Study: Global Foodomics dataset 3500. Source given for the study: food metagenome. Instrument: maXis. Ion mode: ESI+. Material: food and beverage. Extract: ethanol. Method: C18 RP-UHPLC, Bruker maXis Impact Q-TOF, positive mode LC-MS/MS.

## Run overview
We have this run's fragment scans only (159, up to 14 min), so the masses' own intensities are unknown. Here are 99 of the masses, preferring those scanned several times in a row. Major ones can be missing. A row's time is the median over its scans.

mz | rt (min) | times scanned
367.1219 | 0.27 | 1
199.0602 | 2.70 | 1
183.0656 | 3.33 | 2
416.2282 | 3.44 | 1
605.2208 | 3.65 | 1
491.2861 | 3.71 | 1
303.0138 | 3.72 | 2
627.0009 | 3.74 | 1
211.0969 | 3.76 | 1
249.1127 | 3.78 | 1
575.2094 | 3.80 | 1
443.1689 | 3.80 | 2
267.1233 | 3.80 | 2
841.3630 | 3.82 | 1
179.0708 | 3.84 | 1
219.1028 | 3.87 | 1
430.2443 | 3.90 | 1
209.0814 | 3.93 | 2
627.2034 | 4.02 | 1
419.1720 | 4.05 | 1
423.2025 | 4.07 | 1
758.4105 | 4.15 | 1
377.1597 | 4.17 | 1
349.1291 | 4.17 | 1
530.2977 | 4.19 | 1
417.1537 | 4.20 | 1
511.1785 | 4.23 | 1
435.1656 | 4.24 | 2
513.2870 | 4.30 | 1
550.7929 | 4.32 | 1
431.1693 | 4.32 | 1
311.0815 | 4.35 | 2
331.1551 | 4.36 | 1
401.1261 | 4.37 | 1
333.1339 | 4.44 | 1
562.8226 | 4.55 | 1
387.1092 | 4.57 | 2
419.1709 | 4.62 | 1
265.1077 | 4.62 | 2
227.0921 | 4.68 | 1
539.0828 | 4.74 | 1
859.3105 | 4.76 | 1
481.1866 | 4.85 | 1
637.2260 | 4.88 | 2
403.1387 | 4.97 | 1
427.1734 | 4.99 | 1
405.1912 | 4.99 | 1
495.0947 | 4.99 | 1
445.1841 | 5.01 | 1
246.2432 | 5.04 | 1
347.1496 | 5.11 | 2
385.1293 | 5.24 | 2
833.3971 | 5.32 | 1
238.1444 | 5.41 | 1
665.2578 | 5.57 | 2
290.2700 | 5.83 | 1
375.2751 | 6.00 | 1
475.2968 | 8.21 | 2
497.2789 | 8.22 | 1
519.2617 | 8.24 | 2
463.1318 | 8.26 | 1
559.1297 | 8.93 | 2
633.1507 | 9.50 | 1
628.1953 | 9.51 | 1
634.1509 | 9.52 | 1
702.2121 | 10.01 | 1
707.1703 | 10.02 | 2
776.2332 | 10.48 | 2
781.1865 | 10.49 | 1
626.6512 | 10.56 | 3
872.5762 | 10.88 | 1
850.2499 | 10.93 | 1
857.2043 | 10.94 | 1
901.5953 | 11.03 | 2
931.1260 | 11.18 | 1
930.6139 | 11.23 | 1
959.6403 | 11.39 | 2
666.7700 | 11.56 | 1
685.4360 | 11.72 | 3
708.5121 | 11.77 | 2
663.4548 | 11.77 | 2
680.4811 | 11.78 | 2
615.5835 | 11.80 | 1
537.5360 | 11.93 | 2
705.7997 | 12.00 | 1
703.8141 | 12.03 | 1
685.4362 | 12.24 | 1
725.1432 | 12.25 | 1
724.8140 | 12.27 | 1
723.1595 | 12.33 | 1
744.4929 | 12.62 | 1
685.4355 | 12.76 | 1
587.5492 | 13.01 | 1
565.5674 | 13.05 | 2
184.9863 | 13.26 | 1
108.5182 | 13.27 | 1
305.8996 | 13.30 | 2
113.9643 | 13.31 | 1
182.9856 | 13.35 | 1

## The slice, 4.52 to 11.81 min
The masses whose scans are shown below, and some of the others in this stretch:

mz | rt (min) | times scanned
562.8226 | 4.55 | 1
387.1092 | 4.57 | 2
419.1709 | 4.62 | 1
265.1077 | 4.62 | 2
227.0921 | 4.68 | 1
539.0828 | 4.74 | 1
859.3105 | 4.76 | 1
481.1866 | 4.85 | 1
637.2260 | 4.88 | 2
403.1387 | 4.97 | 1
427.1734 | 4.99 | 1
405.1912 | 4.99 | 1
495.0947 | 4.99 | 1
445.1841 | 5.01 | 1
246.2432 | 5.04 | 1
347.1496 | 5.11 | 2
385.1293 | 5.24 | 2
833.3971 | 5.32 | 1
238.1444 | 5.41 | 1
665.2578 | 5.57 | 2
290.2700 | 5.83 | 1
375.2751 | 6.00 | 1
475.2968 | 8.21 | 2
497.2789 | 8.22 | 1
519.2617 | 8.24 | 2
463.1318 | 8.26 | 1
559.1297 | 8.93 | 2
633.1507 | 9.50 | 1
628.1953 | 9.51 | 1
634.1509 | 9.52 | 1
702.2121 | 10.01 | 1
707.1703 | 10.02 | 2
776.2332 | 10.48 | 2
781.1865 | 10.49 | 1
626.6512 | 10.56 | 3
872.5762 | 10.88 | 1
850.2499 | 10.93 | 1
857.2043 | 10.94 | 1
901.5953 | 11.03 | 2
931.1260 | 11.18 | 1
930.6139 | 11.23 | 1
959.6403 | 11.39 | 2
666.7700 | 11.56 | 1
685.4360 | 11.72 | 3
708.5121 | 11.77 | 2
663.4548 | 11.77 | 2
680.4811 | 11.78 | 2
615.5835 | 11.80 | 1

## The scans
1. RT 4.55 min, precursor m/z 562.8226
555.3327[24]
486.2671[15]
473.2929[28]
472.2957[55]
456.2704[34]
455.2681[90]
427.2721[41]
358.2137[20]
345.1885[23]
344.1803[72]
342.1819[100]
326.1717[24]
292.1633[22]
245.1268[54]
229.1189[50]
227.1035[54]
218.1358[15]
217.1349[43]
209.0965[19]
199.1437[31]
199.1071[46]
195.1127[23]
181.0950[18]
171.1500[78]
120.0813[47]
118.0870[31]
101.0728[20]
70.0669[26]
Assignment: By mass alone: 171.1500 C9H19N2O+, 120.0813 C8H10N+, 118.0870 C5H12NO2+. Possible markers: 120.0813 (phenylalanine immonium).

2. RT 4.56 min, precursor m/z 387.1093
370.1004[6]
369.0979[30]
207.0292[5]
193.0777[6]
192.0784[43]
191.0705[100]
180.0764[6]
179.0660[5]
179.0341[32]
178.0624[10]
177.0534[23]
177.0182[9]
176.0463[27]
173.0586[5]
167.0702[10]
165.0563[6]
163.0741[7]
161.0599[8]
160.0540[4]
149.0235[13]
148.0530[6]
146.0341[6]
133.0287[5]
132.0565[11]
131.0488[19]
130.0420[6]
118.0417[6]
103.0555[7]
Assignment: [M+H]+ of Moluccanin (C20H18O8); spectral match. COc1cc(C2Oc3cc4oc(=O)ccc4cc3OC2CO)cc(OC)c1O. (Lignans, neolignans and related compounds / Coumarinolignans).
Peak assignments: 131.0488 = C9H7O+; 132.0565 = C9H8O+•; 133.0287 = C8H5O2+; 149.0235 = C8H5O3+; 161.0599 = C10H9O2+; 167.0702 = C9H11O3+; 176.0463 = C10H8O3+•; 178.0624 = C10H10O3+•; 179.0341 = C9H7O4+; 191.0705 = C11H11O3+; 192.0784 = C11H12O3+•; 369.0979 = C20H17O7+

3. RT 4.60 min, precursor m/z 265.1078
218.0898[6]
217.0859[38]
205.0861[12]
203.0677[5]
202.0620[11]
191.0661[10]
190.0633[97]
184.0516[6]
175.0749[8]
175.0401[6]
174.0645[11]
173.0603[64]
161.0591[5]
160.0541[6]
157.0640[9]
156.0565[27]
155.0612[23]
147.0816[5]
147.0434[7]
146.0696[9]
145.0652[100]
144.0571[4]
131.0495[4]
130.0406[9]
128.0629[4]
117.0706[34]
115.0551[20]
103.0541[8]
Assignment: Composition C14H17O5+; not identified further. Estimated probability 0.97.
Possible structures (probability): COC(=O)C=CC=Cc1cc(OC)c(O)c(OC)c1 as [M+H]+, p=0.06; COc1cc(C2OCC3C(O)OCC23)cc(OC)c1O as [M+H-H2O]+, p=0.05; other, p=0.89
Peak assignments: 103.0541 = C8H7+; 115.0551 = C9H7+; 117.0706 = C9H9+; 131.0495 = C9H7O+; 145.0652 = C10H9O+; 147.0434 = C9H7O2+; 147.0816 = C10H11O+; 156.0565 = C11H8O+•; 161.0591 = C10H9O2+; 173.0603 = C11H9O2+; 175.0401 = C10H7O3+; 175.0749 = C11H11O2+; 190.0633 = C11H10O3+•; 202.0620 = C12H10O3+•; 205.0861 = C12H13O3+; 217.0859 = C13H13O3+

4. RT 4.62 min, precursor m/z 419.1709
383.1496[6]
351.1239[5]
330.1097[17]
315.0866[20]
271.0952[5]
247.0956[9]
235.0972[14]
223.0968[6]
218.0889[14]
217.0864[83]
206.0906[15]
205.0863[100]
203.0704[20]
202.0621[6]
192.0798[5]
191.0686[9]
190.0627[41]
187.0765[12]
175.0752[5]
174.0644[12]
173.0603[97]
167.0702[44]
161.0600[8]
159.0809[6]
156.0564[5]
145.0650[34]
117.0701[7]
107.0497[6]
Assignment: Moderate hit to syringaresinol, COc1cc(C2OCC3C(c4cc(OC)c(O)c(OC)c4)OCC23)cc(OC)c1O; C22H26O8 as [M+H]+. The formula is firmer than the structure. (Furanoid lignans).
Peak assignments: 117.0701 = C9H9+; 145.0650 = C10H9O+; 159.0809 = C11H11O+; 161.0600 = C10H9O2+; 167.0702 = C9H11O3+; 173.0603 = C11H9O2+; 187.0765 = C12H11O2+; 190.0627 = C11H10O3+•; 203.0704 = C12H11O3+; 205.0863 = C12H13O3+; 217.0864 = C13H13O3+; 235.0972 = C13H15O4+; 315.0866 = C17H15O6+; 330.1097 = C18H18O6+•; 351.1239 = C21H19O5+; 383.1496 = C22H23O6+

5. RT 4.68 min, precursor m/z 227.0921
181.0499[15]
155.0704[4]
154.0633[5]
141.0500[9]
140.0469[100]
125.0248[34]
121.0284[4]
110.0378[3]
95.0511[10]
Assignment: Tentatively ethyl 4-hydroxy-3,5-dimethoxybenzoate, CCOC(=O)c1cc(OC)c(O)c(OC)c1 (C11H14O5, [M+H]+). Estimated probability 0.68. Likely class: Benzene and substituted derivatives.
Possible structures for C11H14O5 [M+H]+ (probability): ethyl 4-hydroxy-3,5-dimethoxybenzoate, CCOC(=O)c1cc(OC)c(O)c(OC)c1, p=0.68; COc1cc(C(=O)CCO)cc(OC)c1O, p=0.08; other, p=0.24
Peak assignments: 121.0284 = C7H5O2+; 140.0469 = C7H8O3+•; 155.0704 = C8H11O3+; 181.0499 = C9H9O4+

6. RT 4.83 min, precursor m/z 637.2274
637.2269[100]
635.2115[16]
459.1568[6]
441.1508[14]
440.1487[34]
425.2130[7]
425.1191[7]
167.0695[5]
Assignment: Tentatively buddlenol C, COc1cc(C(O)C(CO)Oc2c(OC)cc(C3OCC4C(c5cc(OC)c(O)c(OC)c5)OCC34)cc2OC)ccc1O or a related isomer (C32H38O12, [M+Na]+). Estimated probability 0.51. Likely class: Furanoid lignans.
Possible structures for C32H38O12 [M+Na]+ (probability): buddlenol C, COc1cc(C(O)C(CO)Oc2c(OC)cc(C3OCC4C(c5cc(OC)c(O)c(OC)c5)OCC34)cc2OC)ccc1O, p=0.19; COc1cc(C2OCC3C(c4cc(OC)c(OC(CO)C(O)c5cccc(O)c5OC)c(OC)c4)OCC23)cc(OC)c1O, p=0.03; other, p=0.78
Peak assignments: 425.1191 = C21H22NaO8+; 440.1487 = C24H24O8+•; 637.2269 = precursor

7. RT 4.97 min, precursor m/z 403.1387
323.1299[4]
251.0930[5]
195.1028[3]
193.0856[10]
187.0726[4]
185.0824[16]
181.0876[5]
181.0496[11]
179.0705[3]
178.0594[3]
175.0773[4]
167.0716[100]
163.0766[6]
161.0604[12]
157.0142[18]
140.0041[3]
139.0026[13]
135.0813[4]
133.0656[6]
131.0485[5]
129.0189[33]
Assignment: Ion formula probably C21H23O8+. Estimated probability 0.87.
Peak assignments: 129.0189 = C5H5O4+; 131.0485 = C9H7O+; 133.0656 = C9H9O+; 157.0142 = C6H5O5+; 161.0604 = C10H9O2+; 163.0766 = C10H11O2+; 167.0716 = C9H11O3+; 181.0496 = C9H9O4+; 193.0856 = C11H13O3+; 251.0930 = C13H15O5+; 323.1299 = C20H19O4+

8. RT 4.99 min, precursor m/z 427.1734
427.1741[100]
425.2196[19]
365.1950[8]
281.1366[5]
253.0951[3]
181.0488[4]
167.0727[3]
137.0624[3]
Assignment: Composition C22H28NaO7+; not identified further. Another ion of the same compound would help confirm this.

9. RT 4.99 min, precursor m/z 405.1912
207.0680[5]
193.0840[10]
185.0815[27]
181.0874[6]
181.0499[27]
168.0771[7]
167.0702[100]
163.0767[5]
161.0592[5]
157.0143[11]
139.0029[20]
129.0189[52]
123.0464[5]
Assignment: Likely formula C22H28O7 ([M+H]+, ion C22H29O7+). Estimated probability 0.94.
Possible structures for C22H28O7 [M+H]+ (probability): COc1cc(CCC(=O)CC(O)CCc2cc(OC)c(O)c(OC)c2)ccc1O, p=0.27; Fragransin B2, COc1cc(C2OC(c3cc(OC)c(O)c(OC)c3)C(C)C2C)cc(OC)c1O, p=0.05; COc1cc(CC(C)C(C)C(=O)c2cc(OC)c(O)c(OC)c2)cc(OC)c1O, p=0.03; other, p=0.65
Peak assignments: 129.0189 = C5H5O4+; 157.0143 = C6H5O5+; 161.0592 = C10H9O2+; 163.0767 = C10H11O2+; 167.0702 = C9H11O3+; 181.0499 = C9H9O4+; 185.0815 = C9H13O4+

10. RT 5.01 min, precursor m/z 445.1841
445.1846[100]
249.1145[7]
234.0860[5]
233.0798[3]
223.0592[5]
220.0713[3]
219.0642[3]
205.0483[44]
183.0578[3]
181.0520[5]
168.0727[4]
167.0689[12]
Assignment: Likely formula C22H30O8 ([M+Na]+, ion C22H30NaO8+). Estimated probability 0.87.
Peak assignments: 167.0689 = C7H12NaO3+; 205.0483 = C9H10NaO4+; 219.0642 = C10H12NaO4+; 233.0798 = C11H14NaO4+; 234.0860 = C11H15NaO4+•; 445.1846 = precursor

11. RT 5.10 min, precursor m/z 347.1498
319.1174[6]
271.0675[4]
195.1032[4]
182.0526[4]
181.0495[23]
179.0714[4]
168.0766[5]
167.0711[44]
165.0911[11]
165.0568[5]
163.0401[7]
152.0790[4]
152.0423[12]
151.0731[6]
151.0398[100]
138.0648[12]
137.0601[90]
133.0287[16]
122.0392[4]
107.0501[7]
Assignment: Likely formula C19H22O6 ([M+H]+, ion C19H23O6+). Estimated probability 0.93.
Peak assignments: 107.0501 = C7H7O+; 133.0287 = C8H5O2+; 137.0601 = C8H9O2+; 151.0398 = C8H7O3+; 163.0401 = C9H7O3+; 165.0911 = C10H13O2+; 167.0711 = C9H11O3+; 181.0495 = C9H9O4+; 319.1174 = C17H19O6+

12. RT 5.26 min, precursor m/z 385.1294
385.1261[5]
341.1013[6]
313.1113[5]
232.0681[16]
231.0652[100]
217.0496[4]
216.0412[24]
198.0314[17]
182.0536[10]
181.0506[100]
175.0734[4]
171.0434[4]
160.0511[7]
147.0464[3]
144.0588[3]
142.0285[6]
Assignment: Likely formula C21H20O7 ([M+H]+, ion C21H21O7+). Estimated probability 0.83.
Peak assignments: 181.0506 = C9H9O4+; 216.0412 = C12H8O4+•; 231.0652 = C13H11O4+; 341.1013 = C19H17O6+; 385.1261 = precursor

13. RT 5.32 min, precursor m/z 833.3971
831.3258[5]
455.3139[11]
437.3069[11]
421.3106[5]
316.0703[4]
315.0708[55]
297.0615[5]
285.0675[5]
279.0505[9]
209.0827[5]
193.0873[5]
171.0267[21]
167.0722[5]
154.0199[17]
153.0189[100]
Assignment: Ion formula probably C43H61O16+. Estimated probability 0.89.
Peak assignments: 153.0189 = C7H5O4+; 193.0873 = C11H13O3+; 279.0505 = C13H11O7+; 297.0615 = C13H13O8+; 315.0708 = C13H15O9+; 421.3106 = C29H41O2+; 437.3069 = C29H41O3+; 455.3139 = C29H43O4+

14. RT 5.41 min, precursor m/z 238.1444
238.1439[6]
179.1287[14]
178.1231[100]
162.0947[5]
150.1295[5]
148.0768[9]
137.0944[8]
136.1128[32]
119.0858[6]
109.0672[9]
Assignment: Likely formula C13H19NO3 ([M+H]+, ion C13H20NO3+). Estimated probability 0.86.
Peak assignments: 119.0858 = C9H11+; 136.1128 = C9H14N+; 148.0768 = C9H10NO+; 178.1231 = C11H16NO+; 238.1439 = precursor

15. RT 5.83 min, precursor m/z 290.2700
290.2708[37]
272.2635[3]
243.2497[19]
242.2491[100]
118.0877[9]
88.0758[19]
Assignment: Ion formula probably C16H36NO3+. Estimated probability 0.50.
Possible structures for C16H36NO3 [M]+ (probability): dodecyl-hydroxy-bis(2-hydroxyethyl)azanium, CCCCCCCCCCCC[N+](O)(CCO)CCO, p=0.43; other, p=0.57
Peak assignments: 88.0758 = C4H10NO+; 242.2491 = C15H32NO+; 290.2708 = precursor

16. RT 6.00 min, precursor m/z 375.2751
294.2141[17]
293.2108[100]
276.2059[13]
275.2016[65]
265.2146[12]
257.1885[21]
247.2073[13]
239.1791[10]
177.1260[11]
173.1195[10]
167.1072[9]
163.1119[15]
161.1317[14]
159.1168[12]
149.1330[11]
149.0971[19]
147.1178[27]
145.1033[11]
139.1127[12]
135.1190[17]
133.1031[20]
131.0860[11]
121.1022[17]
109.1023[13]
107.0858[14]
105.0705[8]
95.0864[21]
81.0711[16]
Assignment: Likely formula C20H38O6 ([M+H]+, ion C20H39O6+). Estimated probability 0.97. Likely class: Fatty Acyls.
Possible structures for C20H38O6 [M+H]+ (probability): Dimethyl (+/-)-phloionate, COC(=O)CCCCCCCC(O)C(O)CCCCCCCC(=O)OC, p=0.12; CCOC(=O)CCCCCCCC(O)C(O)CCCCCCCC(=O)O (in silico), p=0.06; other, p=0.82
Peak assignments: 95.0864 = C7H11+; 105.0705 = C8H9+; 107.0858 = C8H11+; 109.1023 = C8H13+; 121.1022 = C9H13+; 131.0860 = C10H11+; 139.1127 = C9H15O+; 147.1178 = C11H15+; 149.0971 = C10H13O+; 149.1330 = C11H17+; 159.1168 = C12H15+; 163.1119 = C11H15O+; 167.1072 = C10H15O2+; 247.2073 = C17H27O+; 275.2016 = C18H27O2+; 293.2108 = C18H29O3+

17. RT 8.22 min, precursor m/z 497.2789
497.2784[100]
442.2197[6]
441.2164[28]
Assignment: Tentatively bis(2,4-ditert-butylphenyl) hydrogen phosphate, CC(C)(C)c1ccc(OP(=O)(O)Oc2ccc(C(C)(C)C)cc2C(C)(C)C)c(C(C)(C)C)c1 (C28H43O4P, [M+Na]+). Estimated probability 0.54. Likely class: Organic phosphoric acids and derivatives. Another ion of the same compound would help confirm this.
Peak assignments: 441.2164 = C24H35NaO4P+; 497.2784 = precursor

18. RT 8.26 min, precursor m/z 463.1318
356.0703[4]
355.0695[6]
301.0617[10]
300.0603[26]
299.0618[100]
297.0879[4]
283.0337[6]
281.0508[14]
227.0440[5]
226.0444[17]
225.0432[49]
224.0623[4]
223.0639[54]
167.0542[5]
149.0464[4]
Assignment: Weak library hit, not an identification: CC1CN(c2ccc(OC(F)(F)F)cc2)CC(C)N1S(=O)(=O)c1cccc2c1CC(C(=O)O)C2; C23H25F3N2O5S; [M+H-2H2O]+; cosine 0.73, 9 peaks.

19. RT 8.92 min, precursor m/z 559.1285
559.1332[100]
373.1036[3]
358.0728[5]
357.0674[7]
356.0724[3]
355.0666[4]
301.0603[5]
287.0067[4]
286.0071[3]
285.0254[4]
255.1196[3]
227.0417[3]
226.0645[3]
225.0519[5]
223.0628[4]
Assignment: Likely siloxane background ion. A better scan would help confirm this. Estimated probability 0.87.

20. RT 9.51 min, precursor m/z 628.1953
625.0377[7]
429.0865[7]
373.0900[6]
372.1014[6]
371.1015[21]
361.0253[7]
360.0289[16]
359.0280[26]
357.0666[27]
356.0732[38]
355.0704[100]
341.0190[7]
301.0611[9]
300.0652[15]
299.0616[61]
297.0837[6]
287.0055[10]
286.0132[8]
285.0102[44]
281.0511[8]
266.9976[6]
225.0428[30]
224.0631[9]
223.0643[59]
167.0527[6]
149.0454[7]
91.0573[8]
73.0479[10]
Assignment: Likely siloxane background ion. Estimated probability 0.95.

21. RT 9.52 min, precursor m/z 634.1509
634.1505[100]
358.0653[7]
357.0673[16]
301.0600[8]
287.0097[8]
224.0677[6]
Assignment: C20H33N3O18P+ fits the precursor's mass; [M+H]+ of C20H32N3O18P. Structure not assigned.
Peak assignments: 357.0673 = C11H17O13+; 358.0653 = C9H17N3O10P+; 634.1505 = precursor

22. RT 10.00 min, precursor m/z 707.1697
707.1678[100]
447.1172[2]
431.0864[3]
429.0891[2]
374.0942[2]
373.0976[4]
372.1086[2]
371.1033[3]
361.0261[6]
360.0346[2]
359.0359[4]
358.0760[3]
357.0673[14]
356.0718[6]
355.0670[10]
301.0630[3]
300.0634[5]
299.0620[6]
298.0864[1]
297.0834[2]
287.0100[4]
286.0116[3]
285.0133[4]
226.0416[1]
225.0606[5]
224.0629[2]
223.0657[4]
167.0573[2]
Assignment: Likely siloxane background ion. A better scan would help confirm this. Estimated probability 0.93.

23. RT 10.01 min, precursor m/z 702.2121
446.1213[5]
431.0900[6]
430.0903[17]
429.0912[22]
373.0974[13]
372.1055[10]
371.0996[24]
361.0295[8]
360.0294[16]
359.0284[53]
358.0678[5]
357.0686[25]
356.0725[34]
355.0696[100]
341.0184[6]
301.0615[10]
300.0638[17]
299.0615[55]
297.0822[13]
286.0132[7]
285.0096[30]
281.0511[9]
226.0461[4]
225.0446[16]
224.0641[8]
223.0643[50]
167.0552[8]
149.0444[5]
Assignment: Likely siloxane background ion. Estimated probability 0.95.

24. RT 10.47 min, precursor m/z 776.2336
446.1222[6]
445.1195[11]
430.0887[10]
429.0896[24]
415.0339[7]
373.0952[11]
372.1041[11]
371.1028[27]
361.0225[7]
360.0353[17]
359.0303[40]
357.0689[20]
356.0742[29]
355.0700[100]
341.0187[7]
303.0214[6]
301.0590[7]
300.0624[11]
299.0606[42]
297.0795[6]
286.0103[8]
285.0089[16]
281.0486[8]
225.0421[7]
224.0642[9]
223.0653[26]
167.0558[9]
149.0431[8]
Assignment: Likely siloxane background ion. Estimated probability 0.95.

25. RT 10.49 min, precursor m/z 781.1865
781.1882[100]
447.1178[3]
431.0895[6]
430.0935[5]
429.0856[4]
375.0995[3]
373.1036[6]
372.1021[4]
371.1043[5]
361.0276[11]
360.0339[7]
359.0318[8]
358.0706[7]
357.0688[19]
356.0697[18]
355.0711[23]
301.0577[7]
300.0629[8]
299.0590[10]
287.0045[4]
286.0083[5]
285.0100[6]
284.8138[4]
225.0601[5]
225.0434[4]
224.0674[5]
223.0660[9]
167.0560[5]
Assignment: Likely siloxane background ion. A better scan would help confirm this. Estimated probability 0.93.

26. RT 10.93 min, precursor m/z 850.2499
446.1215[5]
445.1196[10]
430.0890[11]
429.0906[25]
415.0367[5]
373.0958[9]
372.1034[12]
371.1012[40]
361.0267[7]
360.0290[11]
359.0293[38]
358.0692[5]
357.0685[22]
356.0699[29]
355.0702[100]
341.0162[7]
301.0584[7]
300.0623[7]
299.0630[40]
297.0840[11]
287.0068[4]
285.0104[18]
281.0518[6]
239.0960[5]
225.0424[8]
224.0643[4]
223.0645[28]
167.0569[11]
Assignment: Likely siloxane background ion. Estimated probability 0.95.

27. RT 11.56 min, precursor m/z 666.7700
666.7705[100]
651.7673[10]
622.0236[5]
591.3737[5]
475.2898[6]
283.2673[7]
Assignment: Likely inorganic or metal-containing ion. A better scan would help confirm this. Estimated probability 0.59.

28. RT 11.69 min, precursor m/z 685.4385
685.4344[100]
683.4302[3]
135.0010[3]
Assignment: Composition C42H63NaO4P+; not identified further. Another ion of the same compound would help confirm this.

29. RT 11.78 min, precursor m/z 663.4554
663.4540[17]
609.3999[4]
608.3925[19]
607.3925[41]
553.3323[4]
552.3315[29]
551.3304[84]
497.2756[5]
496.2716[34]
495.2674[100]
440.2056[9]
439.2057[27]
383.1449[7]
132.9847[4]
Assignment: Level 2: Tris(2,4-di-tert-butylphenyl)phosphate | C42H63O4P | [M+H]+ | c1(C(C)(C)C)ccc(OP(=O)(Oc2ccc(C(C)(C)C)cc2C(C)(C)C)Oc2ccc(C(C)(C)C)cc2C(C)(C)C)c(C(C)(C)C)c1. Belongs to Organic acids and derivatives > Organic phosphoric acids and derivatives.
Peak assignments: 439.2057 = C26H32O4P+; 495.2674 = C30H40O4P+; 551.3304 = C34H48O4P+; 607.3925 = C38H56O4P+; 663.4540 = precursor

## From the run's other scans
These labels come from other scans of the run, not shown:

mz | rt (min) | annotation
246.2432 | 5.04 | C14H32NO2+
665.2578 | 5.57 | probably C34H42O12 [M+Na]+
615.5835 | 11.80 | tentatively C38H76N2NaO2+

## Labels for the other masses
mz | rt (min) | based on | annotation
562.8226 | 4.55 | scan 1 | unlabelled
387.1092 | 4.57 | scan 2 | putatively Moluccanin, C20H18O8 [M+H]+
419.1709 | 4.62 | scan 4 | tentatively syringaresinol or an isomer, C22H26O8 [M+H]+
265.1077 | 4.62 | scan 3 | C14H17O5+
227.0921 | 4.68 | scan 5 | tentatively ethyl 4-hydroxy-3,5-dimethoxybenzoate, C11H14O5 [M+H]+
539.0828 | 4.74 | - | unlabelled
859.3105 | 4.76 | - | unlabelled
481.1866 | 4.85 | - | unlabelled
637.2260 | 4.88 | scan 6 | tentatively buddlenol C or an isomer, C32H38O12 [M+Na]+
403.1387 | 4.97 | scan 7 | tentatively C21H23O8+
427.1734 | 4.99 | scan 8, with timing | probably [M+Na]+ of the molecule that gives 405.1912 (C22H28O7)
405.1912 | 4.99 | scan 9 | probably C22H28O7 [M+H]+
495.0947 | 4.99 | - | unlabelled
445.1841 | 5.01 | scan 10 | probably C22H30O8 [M+Na]+
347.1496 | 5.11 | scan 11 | probably C19H22O6 [M+H]+
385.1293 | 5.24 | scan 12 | probably C21H20O7 [M+H]+
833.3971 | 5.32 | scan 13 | tentatively C43H61O16+
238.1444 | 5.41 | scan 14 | probably C13H19NO3 [M+H]+
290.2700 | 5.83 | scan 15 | tentatively C16H36NO3+
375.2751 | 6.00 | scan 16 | probably C20H38O6 [M+H]+
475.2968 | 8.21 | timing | probably [M+H]+ of the molecule that gives 497.2789 (C28H43O4P), usually a lab contaminant
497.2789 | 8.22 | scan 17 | tentatively bis(2,4-ditert-butylphenyl) hydrogen phosphate, C28H43O4P [M+Na]+, usually a lab contaminant
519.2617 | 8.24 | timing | probably [M+2Na-H]+ of the molecule that gives 497.2789 (C28H43O4P), usually a lab contaminant
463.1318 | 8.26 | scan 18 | unlabelled
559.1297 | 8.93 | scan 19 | probably a siloxane background ion
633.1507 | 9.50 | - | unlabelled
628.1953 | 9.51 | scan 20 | probably a siloxane background ion
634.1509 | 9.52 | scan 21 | probably C20H32N3O18P [M+H]+
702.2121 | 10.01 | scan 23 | probably a siloxane background ion
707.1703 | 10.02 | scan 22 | probably a siloxane background ion
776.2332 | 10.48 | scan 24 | probably a siloxane background ion
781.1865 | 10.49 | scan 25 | probably a siloxane background ion
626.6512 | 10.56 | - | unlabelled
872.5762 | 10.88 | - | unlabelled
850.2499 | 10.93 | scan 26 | probably a siloxane background ion
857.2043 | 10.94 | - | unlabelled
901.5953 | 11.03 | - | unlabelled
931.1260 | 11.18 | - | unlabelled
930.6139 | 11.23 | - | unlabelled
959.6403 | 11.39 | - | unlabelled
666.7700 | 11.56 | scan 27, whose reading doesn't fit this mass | unlabelled
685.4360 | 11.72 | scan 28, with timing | probably [M+Na]+ of the molecule that gives 663.4548 (putatively Tris(2,4-di-tert-butylphenyl)phosphate), usually a lab contaminant
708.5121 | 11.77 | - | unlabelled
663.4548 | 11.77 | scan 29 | putatively Tris(2,4-di-tert-butylphenyl)phosphate, C42H63O4P [M+H]+, usually a lab contaminant
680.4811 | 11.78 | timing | probably [M+NH4]+ of the molecule that gives 663.4548 (putatively Tris(2,4-di-tert-butylphenyl)phosphate), usually a lab contaminant

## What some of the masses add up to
- At 4.99 min, 2 masses probably come from one molecule, C22H28O7: 405.1912 [M+H]+ and 427.1734 [M+Na]+.
- At 8.22 min, 3 masses probably come from one molecule, tentatively bis(2,4-ditert-butylphenyl) hydrogen phosphate (C28H43O4P), usually a lab contaminant: 497.2789 [M+Na]+, 475.2968 [M+H]+ and 519.2617 [M+2Na-H]+.
- At 11.77 min, 3 masses probably come from one molecule, putatively Tris(2,4-di-tert-butylphenyl)phosphate (C42H63O4P), usually a lab contaminant: 663.4548 [M+H]+, 685.4360 [M+Na]+ and 680.4811 [M+NH4]+.